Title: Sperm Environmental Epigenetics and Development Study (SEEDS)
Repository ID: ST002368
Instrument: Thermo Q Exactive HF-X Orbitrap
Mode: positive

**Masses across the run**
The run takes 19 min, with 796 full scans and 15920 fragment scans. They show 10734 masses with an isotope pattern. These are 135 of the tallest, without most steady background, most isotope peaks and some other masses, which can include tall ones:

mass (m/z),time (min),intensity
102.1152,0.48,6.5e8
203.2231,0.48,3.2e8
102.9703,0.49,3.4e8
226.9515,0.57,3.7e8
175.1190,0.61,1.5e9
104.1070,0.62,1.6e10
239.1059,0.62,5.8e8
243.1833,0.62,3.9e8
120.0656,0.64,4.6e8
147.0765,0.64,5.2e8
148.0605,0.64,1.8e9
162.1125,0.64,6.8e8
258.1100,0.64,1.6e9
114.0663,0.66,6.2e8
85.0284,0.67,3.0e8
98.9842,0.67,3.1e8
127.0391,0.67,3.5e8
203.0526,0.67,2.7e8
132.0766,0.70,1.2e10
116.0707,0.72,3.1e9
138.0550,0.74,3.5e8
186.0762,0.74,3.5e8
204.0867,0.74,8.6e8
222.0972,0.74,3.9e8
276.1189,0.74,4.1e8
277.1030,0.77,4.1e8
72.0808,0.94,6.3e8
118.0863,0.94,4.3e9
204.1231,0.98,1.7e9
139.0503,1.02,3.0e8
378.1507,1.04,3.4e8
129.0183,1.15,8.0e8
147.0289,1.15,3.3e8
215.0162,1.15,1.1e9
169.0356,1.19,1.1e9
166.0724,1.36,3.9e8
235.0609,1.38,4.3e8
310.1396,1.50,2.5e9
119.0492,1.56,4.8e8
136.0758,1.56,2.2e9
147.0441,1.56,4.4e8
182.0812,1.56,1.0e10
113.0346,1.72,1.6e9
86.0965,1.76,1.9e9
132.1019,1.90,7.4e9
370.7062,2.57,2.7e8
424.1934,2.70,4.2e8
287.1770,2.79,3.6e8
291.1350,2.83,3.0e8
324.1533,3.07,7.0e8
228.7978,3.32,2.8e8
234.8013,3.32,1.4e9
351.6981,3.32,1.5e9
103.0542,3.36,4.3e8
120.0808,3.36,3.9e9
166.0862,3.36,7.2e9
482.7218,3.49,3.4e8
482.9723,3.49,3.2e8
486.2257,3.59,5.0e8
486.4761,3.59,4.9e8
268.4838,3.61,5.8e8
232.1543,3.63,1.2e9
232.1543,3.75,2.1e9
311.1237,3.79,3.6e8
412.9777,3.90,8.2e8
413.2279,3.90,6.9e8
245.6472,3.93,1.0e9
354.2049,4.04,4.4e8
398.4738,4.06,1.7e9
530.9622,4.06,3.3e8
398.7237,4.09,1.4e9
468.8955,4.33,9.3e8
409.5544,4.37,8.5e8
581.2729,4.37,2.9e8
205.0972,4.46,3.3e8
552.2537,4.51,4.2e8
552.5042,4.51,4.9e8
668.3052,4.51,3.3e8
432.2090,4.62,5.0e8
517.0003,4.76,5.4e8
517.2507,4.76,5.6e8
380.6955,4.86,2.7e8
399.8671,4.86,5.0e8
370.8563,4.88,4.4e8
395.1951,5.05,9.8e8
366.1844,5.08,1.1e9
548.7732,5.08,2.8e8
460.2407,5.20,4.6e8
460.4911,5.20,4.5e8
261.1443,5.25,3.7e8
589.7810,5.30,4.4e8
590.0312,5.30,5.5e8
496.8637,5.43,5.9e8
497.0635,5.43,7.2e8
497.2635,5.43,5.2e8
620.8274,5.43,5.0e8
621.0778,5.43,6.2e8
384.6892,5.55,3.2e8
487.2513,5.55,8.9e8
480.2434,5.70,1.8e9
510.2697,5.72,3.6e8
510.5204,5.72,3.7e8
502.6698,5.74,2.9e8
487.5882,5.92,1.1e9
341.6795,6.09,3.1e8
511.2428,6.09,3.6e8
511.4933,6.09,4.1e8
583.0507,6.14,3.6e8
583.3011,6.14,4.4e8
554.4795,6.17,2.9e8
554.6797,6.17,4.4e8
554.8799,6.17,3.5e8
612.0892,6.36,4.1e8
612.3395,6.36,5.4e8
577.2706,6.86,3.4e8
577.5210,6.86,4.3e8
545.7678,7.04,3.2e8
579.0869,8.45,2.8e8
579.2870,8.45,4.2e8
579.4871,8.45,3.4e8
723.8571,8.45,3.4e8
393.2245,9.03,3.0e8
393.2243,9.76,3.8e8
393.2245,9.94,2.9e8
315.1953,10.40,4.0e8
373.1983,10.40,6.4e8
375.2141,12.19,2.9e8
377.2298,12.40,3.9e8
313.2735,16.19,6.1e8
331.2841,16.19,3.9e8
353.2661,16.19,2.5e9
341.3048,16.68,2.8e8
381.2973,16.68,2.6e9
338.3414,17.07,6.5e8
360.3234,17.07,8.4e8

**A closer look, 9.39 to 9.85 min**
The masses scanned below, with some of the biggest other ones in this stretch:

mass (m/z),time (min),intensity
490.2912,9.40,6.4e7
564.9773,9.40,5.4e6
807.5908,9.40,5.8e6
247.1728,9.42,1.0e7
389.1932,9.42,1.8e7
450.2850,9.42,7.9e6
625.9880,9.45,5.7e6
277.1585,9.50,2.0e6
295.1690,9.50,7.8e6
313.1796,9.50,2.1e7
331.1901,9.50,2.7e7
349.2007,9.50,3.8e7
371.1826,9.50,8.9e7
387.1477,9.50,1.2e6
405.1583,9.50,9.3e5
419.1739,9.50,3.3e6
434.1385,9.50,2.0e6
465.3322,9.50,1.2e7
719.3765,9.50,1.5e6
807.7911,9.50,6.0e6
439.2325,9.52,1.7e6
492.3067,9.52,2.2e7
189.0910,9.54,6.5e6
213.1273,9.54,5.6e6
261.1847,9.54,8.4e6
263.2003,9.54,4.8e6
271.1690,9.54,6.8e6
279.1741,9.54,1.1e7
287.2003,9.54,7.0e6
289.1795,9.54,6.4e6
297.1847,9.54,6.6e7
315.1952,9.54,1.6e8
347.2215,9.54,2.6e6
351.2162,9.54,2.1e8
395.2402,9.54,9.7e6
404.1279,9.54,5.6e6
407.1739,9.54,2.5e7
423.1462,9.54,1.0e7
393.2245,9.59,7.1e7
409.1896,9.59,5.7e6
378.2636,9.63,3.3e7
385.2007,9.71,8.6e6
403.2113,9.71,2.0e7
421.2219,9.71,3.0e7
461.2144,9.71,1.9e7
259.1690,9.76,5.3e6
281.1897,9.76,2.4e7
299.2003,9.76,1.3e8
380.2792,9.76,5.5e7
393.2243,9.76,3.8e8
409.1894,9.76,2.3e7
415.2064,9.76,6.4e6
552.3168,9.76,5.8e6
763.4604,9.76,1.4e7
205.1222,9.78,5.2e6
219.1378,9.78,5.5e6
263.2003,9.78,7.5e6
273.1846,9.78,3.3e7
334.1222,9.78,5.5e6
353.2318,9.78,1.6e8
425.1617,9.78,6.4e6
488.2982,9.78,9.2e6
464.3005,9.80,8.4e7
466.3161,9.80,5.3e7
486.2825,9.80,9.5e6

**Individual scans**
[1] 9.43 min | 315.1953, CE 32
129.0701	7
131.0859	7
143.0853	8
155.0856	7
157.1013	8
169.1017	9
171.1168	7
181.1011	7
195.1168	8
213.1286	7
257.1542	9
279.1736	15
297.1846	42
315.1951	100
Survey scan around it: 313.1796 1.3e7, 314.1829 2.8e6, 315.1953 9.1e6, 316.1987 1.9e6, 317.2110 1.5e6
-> The ion is C20H27O3+.
Fragment ions: 129.0701 C10H9+ (C10H18O3 lost); 131.0859 C10H11+ (C10H16O3 lost); 143.0853 C11H11+ (C9H16O3 lost); 155.0856 C12H11+ (C8H16O3 lost); 157.1013 C12H13+ (C8H14O3 lost); 169.1017 C13H13+ (C7H14O3 lost); 171.1168 C13H15+ (C7H12O3 lost); 181.1011 C14H13+ (C6H14O3 lost); 195.1168 C15H15+ (C5H12O3 lost); 213.1286 C15H17O+ (C5H10O2 lost); 257.1542 C17H21O2+ (C3H6O lost); 297.1846 C20H25O2+ (H2O lost); 315.1951 C20H27O3+ precursor

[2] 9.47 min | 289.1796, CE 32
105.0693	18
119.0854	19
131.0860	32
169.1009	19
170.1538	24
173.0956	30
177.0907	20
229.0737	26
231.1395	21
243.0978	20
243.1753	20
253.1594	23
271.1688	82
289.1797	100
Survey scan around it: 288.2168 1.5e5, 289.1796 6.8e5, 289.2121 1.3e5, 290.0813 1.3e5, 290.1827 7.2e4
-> The ion is C18H25O3+.
Fragment ions: 105.0693 C8H9+ (C10H16O3 lost); 119.0854 C9H11+ (C9H14O3 lost); 131.0860 C10H11+ (C8H14O3 lost); 169.1009 C13H13+ (C5H12O3 lost); 173.0956 C12H13O+ (C6H12O2 lost); 177.0907 C11H13O2+ (C7H12O lost); 243.1753 C17H23O+ (CH2O2 lost); 253.1594 C18H21O+ (2 H2O lost); 271.1688 C18H23O2+ (H2O lost); 289.1797 C18H25O3+ precursor

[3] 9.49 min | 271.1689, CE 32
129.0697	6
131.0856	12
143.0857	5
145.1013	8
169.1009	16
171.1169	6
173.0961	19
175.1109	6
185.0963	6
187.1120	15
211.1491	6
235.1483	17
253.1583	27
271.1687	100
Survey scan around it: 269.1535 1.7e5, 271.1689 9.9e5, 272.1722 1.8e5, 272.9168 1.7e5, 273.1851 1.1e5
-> The ion is C18H23O2+.
Fragment ions: 129.0697 C10H9+ (C8H14O2 lost); 131.0856 C10H11+ (C8H12O2 lost); 143.0857 C11H11+ (C7H12O2 lost); 145.1013 C11H13+ (C7H10O2 lost); 169.1009 C13H13+ (C5H10O2 lost); 171.1169 C13H15+ (C5H8O2 lost); 173.0961 C12H13O+ (C6H10O lost); 175.1109 C12H15O+ (C6H8O lost); 185.0963 C13H13O+ (C5H10O lost); 187.1120 C13H15O+ (C5H8O lost); 211.1491 C16H19+ (C2H4O2 lost); 235.1483 C18H19+ (2 H2O lost); 253.1583 C18H21O+ (H2O lost); 271.1687 C18H23O2+ precursor

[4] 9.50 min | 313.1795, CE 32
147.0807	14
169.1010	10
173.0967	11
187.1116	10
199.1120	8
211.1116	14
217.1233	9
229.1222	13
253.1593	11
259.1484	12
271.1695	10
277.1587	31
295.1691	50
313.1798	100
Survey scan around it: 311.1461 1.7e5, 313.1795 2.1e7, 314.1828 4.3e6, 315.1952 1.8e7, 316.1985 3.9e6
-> The ion is C20H25O3+.
Fragment ions: 147.0807 C10H11O+ (C10H14O2 lost); 169.1010 C13H13+ (C7H12O3 lost); 173.0967 C12H13O+ (C8H12O2 lost); 187.1116 C13H15O+ (C7H10O2 lost); 199.1120 C14H15O+ (C6H10O2 lost); 211.1116 C15H15O+ (C5H10O2 lost); 217.1233 C14H17O2+ (C6H8O lost); 229.1222 C15H17O2+ (C5H8O lost); 253.1593 C18H21O+ (C2H4O2 lost); 259.1484 C20H19+ (3 H2O lost); 271.1695 C18H23O2+ (C2H2O lost); 277.1587 C20H21O+ (2 H2O lost); 295.1691 C20H23O2+ (H2O lost); 313.1798 C20H25O3+ precursor

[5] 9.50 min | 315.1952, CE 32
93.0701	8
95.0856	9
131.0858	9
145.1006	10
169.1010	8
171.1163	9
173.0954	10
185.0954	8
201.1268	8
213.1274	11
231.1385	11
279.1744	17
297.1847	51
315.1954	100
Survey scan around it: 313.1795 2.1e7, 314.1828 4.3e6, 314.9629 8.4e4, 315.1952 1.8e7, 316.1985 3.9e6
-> The ion is C20H27O3+.
Fragment ions: 93.0701 C7H9+; 95.0856 C7H11+; 131.0858 C10H11+ (C10H16O3 lost); 145.1006 C11H13+ (C9H14O3 lost); 169.1010 C13H13+ (C7H14O3 lost); 171.1163 C13H15+ (C7H12O3 lost); 173.0954 C12H13O+ (C8H14O2 lost); 185.0954 C13H13O+ (C7H14O2 lost); 201.1268 C14H17O+ (C6H10O2 lost); 213.1274 C15H17O+ (C5H10O2 lost); 231.1385 C15H19O2+ (C5H8O lost); 279.1744 C20H23O+ (2 H2O lost); 297.1847 C20H25O2+ (H2O lost); 315.1954 C20H27O3+ precursor

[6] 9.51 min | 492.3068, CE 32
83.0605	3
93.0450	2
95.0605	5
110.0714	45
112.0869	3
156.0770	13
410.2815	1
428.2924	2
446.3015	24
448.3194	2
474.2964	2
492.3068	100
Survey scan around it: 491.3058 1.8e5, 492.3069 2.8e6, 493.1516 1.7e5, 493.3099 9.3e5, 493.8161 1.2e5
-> Ion C26H42N3O6+, likely [M+H]+ of C26H41N3O6; structure open. Likely class: Carboxylic acids and derivatives.
Structure candidates for C26H41N3O6 [M+H]+, most likely first: CCCCCC(O)C=CC1C(O)CC(=O)C1CCCCCCC(=O)NC(Cc1cnc[nH]1)C(=O)O (in silico), p=0.13; CCCCCC(O)C=CC1C2CC(OO2)C1CCCCCCC(=O)NC(Cc1cnc[nH]1)C(=O)O (in silico), p=0.03; none of these, p=0.84
Fragment ions: 83.0605 C4H7N2+; 95.0605 C5H7N2+; 110.0714 C5H8N3+; 112.0869 C5H10N3+; 156.0770 C6H10N3O2+; 428.2924 C25H38N3O3+ (CH2O2 + H2O lost); 446.3015 C25H40N3O4+ (CH2O2 lost); 474.2964 C26H40N3O5+ (H2O lost); 492.3068 C26H42N3O6+ precursor

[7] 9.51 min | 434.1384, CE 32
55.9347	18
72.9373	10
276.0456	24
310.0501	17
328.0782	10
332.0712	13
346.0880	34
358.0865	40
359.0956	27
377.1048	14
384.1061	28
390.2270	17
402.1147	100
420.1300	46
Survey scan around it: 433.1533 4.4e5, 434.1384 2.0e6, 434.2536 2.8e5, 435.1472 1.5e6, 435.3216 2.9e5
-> Reads as iron adduct ion (FeC18H33NO5Cl+).

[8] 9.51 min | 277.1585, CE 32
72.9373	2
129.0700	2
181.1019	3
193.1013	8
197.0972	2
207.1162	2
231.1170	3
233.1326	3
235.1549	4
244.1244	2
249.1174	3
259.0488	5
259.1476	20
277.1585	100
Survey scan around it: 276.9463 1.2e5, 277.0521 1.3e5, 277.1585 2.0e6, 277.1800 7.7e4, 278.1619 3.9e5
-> Comes out with scan 4, and together they fit one molecule, C20H24O3, as [M+H]+ there and [M+H-2H2O]+ here. That would make the ion C20H21O+.
Fragment ions: 129.0700 C10H9+ (C10H12O lost); 181.1019 C14H13+ (C6H8O lost); 193.1013 C15H13+ (C5H8O lost); 197.0972 C14H13O+ (C6H8 lost); 207.1162 C16H15+ (C4H6O lost); 231.1170 C18H15+ (C2H6O lost); 233.1326 C18H17+ (C2H4O lost); 244.1244 C19H16+•; 259.1476 C20H19+ (H2O lost); 277.1585 C20H21O+ precursor

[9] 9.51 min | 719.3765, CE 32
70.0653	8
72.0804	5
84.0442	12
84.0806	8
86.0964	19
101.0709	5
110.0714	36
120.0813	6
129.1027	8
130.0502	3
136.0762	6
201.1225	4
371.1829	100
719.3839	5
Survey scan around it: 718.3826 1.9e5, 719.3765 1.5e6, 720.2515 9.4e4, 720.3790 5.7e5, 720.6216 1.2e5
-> Low-mass fragments fit 136.0762 C8H10NO+, 129.1027 C6H13N2O+, 120.0813 C8H10N+, 110.0714 C5H8N3+, 101.0709 C4H9N2O+, 86.0964 C5H12N+, 84.0806 C5H10N+, 84.0442 C4H6NO+, 70.0653 C4H8N+. Commonly read as 110.0714 (histidine immonium), 86.0964 (leucine or isoleucine immonium), though other structures fit. Formula candidates: C38H51N6O8+ 0.14.

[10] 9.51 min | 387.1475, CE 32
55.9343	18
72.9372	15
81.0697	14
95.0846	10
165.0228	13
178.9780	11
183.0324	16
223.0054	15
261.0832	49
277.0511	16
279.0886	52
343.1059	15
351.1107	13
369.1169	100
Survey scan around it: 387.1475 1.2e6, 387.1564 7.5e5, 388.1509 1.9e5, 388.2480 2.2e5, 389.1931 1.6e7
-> Low-mass fragments fit 81.0697 C6H9+.

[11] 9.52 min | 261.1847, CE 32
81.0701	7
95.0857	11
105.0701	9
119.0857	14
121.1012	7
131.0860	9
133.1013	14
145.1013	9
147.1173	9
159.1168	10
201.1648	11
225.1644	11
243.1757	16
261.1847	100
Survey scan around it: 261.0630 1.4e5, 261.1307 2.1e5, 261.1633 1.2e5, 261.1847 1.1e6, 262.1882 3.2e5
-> The ion is C17H25O2+.
Fragment ions: 81.0701 C6H9+ (C11H16O2 lost); 95.0857 C7H11+ (C10H14O2 lost); 105.0701 C8H9+ (C9H16O2 lost); 119.0857 C9H11+ (C8H14O2 lost); 121.1012 C9H13+ (C8H12O2 lost); 131.0860 C10H11+ (C7H14O2 lost); 133.1013 C10H13+ (C7H12O2 lost); 145.1013 C11H13+ (C6H12O2 lost); 147.1173 C11H15+ (C6H10O2 lost); 159.1168 C12H15+ (C5H10O2 lost); 201.1648 C15H21+ (C2H4O2 lost); 225.1644 C17H21+ (2 H2O lost); 261.1847 C17H25O2+ precursor

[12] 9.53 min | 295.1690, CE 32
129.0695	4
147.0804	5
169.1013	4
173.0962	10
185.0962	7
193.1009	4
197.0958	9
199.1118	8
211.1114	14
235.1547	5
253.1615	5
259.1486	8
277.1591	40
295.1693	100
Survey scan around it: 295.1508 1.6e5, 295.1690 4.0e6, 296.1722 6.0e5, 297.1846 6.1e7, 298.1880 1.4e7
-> Comes out with scan 4, and together they fit one molecule, C20H24O3, as [M+H]+ there and [M+H-H2O]+ here. So this ion is probably C20H23O2+.
Fragment ions: 129.0695 C10H9+ (C10H14O2 lost); 147.0804 C10H11O+ (C10H12O lost); 169.1013 C13H13+ (C7H10O2 lost); 173.0962 C12H13O+ (C8H10O lost); 185.0962 C13H13O+ (C7H10O lost); 193.1009 C15H13+ (C5H10O2 lost); 197.0958 C14H13O+ (C6H10O lost); 199.1118 C14H15O+ (C6H8O lost); 211.1114 C15H15O+ (C5H8O lost); 259.1486 C20H19+ (2 H2O lost); 277.1591 C20H21O+ (H2O lost); 295.1693 C20H23O2+ precursor

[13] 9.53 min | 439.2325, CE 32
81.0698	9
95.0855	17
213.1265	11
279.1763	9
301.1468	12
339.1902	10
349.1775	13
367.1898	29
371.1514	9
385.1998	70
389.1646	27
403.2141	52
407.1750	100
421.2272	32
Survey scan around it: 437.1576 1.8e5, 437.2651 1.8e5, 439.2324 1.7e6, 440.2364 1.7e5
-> Ion formula probably C23H35O8+. This ion alone may not settle the call.

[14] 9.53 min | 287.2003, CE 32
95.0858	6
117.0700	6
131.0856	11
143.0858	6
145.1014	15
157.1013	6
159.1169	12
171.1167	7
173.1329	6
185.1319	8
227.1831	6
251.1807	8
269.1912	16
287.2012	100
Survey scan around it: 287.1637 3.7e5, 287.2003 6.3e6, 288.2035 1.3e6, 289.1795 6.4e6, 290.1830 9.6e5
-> The ion is C19H27O2+.
Fragment ions: 95.0858 C7H11+ (C12H16O2 lost); 117.0700 C9H9+ (C10H18O2 lost); 131.0856 C10H11+ (C9H16O2 lost); 143.0858 C11H11+ (C8H16O2 lost); 145.1014 C11H13+ (C8H14O2 lost); 157.1013 C12H13+ (C7H14O2 lost); 159.1169 C12H15+ (C7H12O2 lost); 171.1167 C13H15+ (C6H12O2 lost); 173.1329 C13H17+ (C6H10O2 lost); 185.1319 C14H17+ (C5H10O2 lost); 269.1912 C19H25O+ (H2O lost); 287.2012 C19H27O2+ precursor

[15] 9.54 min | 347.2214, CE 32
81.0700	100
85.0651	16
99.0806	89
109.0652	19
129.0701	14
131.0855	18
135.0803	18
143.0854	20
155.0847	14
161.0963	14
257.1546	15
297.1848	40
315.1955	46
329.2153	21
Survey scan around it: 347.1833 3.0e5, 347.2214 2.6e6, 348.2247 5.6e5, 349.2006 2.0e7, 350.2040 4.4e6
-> Precursor loses CH4O to 315.1955. Formula candidates: C21H31O4+ 0.85. The first would be C21H30O4 as [M+H]+. Under C21H31O4+: fragment formulas: 315.1955 C20H27O3+, 297.1848 C20H25O2+, 257.1546 C17H21O2+, 161.0963 C11H13O+, 143.0854 C11H11+, 135.0803 C9H11O+, 131.0855 C10H11+, 129.0701 C10H9+, 109.0652 C7H9O+, 99.0806 C6H11O+, 85.0651 C5H9O+, 81.0700 C6H9+. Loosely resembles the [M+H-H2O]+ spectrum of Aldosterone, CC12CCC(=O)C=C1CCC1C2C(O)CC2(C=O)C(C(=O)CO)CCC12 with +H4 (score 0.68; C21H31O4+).

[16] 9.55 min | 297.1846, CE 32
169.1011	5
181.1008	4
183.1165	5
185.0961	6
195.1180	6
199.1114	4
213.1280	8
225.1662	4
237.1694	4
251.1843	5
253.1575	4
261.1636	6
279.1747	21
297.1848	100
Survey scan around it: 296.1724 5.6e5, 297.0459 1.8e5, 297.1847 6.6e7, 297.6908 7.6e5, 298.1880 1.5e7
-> Comes out with scan 1, and together they fit one molecule, C20H26O3, as [M+H]+ there and [M+H-H2O]+ here. The ion is then C20H25O2+.
Fragment ions: 169.1011 C13H13+ (C7H12O2 lost); 181.1008 C14H13+ (C6H12O2 lost); 183.1165 C14H15+ (C6H10O2 lost); 185.0961 C13H13O+ (C7H12O lost); 195.1180 C15H15+ (C5H10O2 lost); 199.1114 C14H15O+ (C6H10O lost); 213.1280 C15H17O+ (C5H8O lost); 261.1636 C20H21+ (2 H2O lost); 279.1747 C20H23O+ (H2O lost); 297.1848 C20H25O2+ precursor

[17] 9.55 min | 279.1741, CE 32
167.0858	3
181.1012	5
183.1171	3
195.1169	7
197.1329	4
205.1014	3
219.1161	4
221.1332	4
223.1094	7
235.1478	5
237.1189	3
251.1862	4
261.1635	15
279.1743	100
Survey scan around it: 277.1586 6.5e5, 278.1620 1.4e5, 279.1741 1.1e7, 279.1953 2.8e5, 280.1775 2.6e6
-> Comes out with scan 1, and the two masses fit one molecule, C20H26O3, as [M+H]+ there and [M+H-2H2O]+ here. That would make the ion C20H23O+.
Fragment ions: 167.0858 C13H11+ (C7H12O lost); 181.1012 C14H13+ (C6H10O lost); 183.1171 C14H15+ (C6H8O lost); 195.1169 C15H15+ (C5H8O lost); 197.1329 C15H17+ (C5H6O lost); 205.1014 C16H13+ (C4H10O lost); 219.1161 C17H15+ (C3H8O lost); 221.1332 C17H17+ (C3H6O lost); 235.1478 C18H19+ (C2H4O lost); 261.1635 C20H21+ (H2O lost); 279.1743 C20H23O+ precursor

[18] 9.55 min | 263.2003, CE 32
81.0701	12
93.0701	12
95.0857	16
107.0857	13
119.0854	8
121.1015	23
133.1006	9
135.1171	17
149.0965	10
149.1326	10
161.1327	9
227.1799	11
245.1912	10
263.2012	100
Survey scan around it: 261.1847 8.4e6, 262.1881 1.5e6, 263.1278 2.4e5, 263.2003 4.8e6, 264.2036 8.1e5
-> Precursor loses 2 H2O to 227.1799. Low-mass fragments fit 161.1327 C12H17+, 149.1326 C11H17+, 149.0965 C10H13O+, 135.1171 C10H15+, 121.1015 C9H13+, 119.0854 C9H11+, 107.0857 C8H11+, 95.0857 C7H11+, 93.0701 C7H9+, 81.0701 C6H9+.

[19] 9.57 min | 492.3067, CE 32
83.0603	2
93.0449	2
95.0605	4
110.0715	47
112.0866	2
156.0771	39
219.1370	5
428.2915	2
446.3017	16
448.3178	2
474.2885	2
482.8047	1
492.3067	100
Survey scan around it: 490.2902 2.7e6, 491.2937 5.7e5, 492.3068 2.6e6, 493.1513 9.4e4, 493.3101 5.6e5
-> Ion C26H42N3O6+, likely [M+H]+ of C26H41N3O6; structure open. Likely class: Carboxylic acids and derivatives.
Structure candidates for C26H41N3O6 [M+H]+, most likely first: CCCCCC(O)C=CC1C(O)CC(=O)C1CCCCCCC(=O)NC(Cc1cnc[nH]1)C(=O)O (in silico), p=0.13; CCCCCC(O)C=CC1C2CC(OO2)C1CCCCCCC(=O)NC(Cc1cnc[nH]1)C(=O)O (in silico), p=0.03; none of these, p=0.84
Fragment ions: 83.0603 C4H7N2+; 95.0605 C5H7N2+; 110.0715 C5H8N3+; 156.0771 C6H10N3O2+; 428.2915 C25H38N3O3+ (CH2O2 + H2O lost); 446.3017 C25H40N3O4+ (CH2O2 lost); 448.3178 C25H42N3O4+ (CO2 lost); 492.3067 C26H42N3O6+ precursor

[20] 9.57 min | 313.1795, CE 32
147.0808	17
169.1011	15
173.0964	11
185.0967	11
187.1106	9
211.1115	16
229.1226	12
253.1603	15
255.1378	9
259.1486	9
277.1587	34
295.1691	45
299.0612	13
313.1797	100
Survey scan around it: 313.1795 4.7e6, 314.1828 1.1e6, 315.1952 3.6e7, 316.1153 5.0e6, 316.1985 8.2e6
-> Precursor loses H2O to 295.1691, 2 H2O to 277.1587, 3 H2O to 259.1486. Low-mass fragments fit 169.1011 C13H13+. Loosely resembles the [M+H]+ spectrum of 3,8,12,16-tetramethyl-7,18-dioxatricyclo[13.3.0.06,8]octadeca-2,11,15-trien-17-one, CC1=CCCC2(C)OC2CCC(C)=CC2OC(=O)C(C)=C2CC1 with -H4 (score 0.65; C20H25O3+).

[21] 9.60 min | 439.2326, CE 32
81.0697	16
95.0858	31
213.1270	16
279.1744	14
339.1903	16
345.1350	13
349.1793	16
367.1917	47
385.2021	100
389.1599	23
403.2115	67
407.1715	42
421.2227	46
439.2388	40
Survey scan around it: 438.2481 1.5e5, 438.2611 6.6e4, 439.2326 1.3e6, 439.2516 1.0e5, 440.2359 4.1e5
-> Ion C23H35O8+, likely [M+H]+ of C23H34O8; structure open.
Fragment ions: 81.0697 C6H9+; 95.0858 C7H11+; 213.1270 C15H17O+; 279.1744 C20H23O+; 349.1793 C23H25O3+; 367.1917 C23H27O4+; 385.2021 C23H29O5+ (3 H2O lost); 403.2115 C23H31O6+ (2 H2O lost); 421.2227 C23H33O7+ (H2O lost)

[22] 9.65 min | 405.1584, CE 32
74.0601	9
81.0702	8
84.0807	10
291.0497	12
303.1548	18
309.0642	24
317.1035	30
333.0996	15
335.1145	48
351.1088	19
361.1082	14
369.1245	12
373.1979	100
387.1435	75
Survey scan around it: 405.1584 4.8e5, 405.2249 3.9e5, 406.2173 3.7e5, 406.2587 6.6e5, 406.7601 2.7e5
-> Low-mass fragments fit 84.0807 C5H10N+, 81.0702 C6H9+, 74.0601 C3H8NO+. The spectrum may be mixed.

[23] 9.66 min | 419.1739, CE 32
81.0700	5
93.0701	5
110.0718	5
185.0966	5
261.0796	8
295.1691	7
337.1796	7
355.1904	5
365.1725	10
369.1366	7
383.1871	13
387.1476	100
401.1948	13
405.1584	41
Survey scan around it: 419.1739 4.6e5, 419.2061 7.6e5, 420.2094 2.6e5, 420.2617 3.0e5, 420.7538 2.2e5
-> Precursor loses CH4O to 387.1476. Low-mass fragments fit 93.0701 C7H9+. The spectrum may be mixed.

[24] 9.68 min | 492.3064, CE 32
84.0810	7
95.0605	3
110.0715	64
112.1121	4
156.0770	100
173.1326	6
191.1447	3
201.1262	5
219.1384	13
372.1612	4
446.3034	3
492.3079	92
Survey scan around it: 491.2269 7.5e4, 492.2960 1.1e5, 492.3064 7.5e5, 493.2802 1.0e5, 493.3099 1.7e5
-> Ion C26H42N3O6+, likely [M+H]+ of C26H41N3O6; structure open.
Structure candidates for C26H41N3O6 [M+H]+, most likely first: CCCCCC(O)C=CC1C(O)CC(=O)C1CCCCCCC(=O)NC(Cc1cnc[nH]1)C(=O)O (in silico), p=0.17; none of these, p=0.83
Fragment ions: 84.0810 C5H10N+; 110.0715 C5H8N3+; 112.1121 C7H14N+; 156.0770 C6H10N3O2+; 173.1326 C13H17+; 219.1384 C14H19O2+; 492.3079 C26H42N3O6+ precursor

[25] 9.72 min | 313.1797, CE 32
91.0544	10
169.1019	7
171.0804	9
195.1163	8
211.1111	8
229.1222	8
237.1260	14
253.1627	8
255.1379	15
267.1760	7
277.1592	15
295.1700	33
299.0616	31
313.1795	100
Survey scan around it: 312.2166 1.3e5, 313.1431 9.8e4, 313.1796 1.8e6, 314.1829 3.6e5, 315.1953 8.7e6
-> Precursor loses H2O to 295.1700, 2 H2O to 277.1592. Low-mass fragments fit 169.1019 C13H13+, 91.0544 C7H7+. Commonly read as 91.0544 (benzyl or tropylium), though other structures fit.

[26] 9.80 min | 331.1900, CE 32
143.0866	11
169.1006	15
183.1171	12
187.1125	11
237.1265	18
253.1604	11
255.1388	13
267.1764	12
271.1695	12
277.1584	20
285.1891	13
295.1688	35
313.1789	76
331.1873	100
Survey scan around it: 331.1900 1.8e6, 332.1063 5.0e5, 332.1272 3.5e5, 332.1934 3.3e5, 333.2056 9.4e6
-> Precursor loses H2O to 313.1789, 2 H2O to 295.1688, 3 H2O to 277.1584, C2H4O2 to 271.1695.

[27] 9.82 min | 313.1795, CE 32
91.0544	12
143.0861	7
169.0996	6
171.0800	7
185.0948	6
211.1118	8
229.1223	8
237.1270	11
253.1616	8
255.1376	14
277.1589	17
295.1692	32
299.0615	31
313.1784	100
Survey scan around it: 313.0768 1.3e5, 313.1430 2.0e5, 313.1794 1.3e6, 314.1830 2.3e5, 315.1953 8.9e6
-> Precursor loses H2O to 295.1692, 2 H2O to 277.1589. Low-mass fragments fit 143.0861 C11H11+, 91.0544 C7H7+. Commonly read as 91.0544 (benzyl or tropylium), though other structures fit.

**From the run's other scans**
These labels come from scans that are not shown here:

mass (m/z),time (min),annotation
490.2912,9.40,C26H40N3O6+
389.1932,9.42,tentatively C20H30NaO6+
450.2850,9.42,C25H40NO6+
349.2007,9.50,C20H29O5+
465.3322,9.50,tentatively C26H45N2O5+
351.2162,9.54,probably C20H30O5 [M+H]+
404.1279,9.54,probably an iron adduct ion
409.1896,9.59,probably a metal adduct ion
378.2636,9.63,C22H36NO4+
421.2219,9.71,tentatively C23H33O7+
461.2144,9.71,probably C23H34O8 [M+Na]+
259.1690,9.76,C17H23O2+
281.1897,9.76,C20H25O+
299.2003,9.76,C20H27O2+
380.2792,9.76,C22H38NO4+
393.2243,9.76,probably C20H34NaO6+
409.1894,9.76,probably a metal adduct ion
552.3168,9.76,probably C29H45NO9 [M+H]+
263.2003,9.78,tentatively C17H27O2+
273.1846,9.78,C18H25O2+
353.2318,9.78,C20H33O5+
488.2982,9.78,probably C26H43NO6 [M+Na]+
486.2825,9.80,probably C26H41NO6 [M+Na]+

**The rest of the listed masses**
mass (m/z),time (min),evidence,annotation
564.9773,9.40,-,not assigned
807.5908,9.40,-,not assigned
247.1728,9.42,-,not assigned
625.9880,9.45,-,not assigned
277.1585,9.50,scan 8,tentatively C20H21O+
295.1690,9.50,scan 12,C20H23O2+
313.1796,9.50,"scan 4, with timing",probably [M+H-2H2O]+ of the molecule that gives 349.2007 (C20H28O5)
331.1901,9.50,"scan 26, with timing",probably [M+H-H2O]+ of the molecule that gives 349.2007 (C20H28O5)
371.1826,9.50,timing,probably [M+Na]+ of the molecule that gives 349.2007 (C20H28O5)
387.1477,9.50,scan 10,not assigned
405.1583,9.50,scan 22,not assigned
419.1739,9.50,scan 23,not assigned
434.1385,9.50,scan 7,probably an iron adduct ion
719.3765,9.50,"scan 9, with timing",probably [2M+Na]+ of the molecule that gives 349.2007 (C20H28O5)
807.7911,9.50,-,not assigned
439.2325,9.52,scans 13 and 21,probably C23H34O8 [M+H]+
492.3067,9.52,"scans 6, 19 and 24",probably C26H41N3O6 [M+H]+
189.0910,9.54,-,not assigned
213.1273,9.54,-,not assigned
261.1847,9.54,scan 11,C17H25O2+
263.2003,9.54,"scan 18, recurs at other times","not assigned (perhaps background, or a peak's tail)"
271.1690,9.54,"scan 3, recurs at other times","C18H23O2+ (perhaps background, or a peak's tail)"
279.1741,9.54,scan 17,C20H23O+
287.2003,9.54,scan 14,C19H27O2+
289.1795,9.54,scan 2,C18H25O3+
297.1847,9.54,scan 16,C20H25O2+
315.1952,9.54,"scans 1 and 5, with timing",probably [M+H-2H2O]+ of the molecule that gives 351.2162 (C20H30O5)
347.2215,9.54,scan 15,not assigned
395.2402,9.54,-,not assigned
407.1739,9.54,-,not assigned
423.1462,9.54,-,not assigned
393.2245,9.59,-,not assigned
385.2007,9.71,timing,probably [M+H-2H2O]+ of the molecule that gives 421.2219 (tentatively C23H32O7)
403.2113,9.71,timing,probably [M+H-H2O]+ of the molecule that gives 421.2219 (tentatively C23H32O7)
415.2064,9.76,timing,probably [M+2Na-H]+ of the molecule that gives 393.2243 (C20H34O6)
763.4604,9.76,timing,probably [2M+Na]+ of the molecule that gives 393.2243 (C20H34O6)
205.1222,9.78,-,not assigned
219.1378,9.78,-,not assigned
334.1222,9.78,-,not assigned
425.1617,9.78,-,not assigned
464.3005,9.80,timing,probably [M+H]+ of the molecule that gives 486.2825 (C26H41NO6)
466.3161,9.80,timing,probably [M+H]+ of the molecule that gives 488.2982 (C26H43NO6)

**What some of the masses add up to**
- At 9.50 min, 5 masses probably come from one molecule, C20H28O5: 349.2007 [M+H]+, 371.1826 [M+Na]+, 331.1901 [M+H-H2O]+, 313.1796 [M+H-2H2O]+ and 719.3765 [2M+Na]+.
- At 9.54 min, 2 masses probably come from one molecule, C20H30O5: 351.2162 [M+H]+ and 315.1952 [M+H-2H2O]+.
- At 9.71 min, 3 masses probably come from one molecule, C23H32O7: 421.2219 [M+H]+, 403.2113 [M+H-H2O]+ and 385.2007 [M+H-2H2O]+.
- At 9.76 min, 3 masses probably come from one molecule, C20H34O6: 393.2243 [M+Na]+, 415.2064 [M+2Na-H]+ and 763.4604 [2M+Na]+.
- At 9.78 min, 2 masses probably come from one molecule, C26H43NO6: 488.2982 [M+Na]+ and 466.3161 [M+H]+.
- At 9.80 min, 2 masses probably come from one molecule, C26H41NO6: 486.2825 [M+Na]+ and 464.3005 [M+H]+.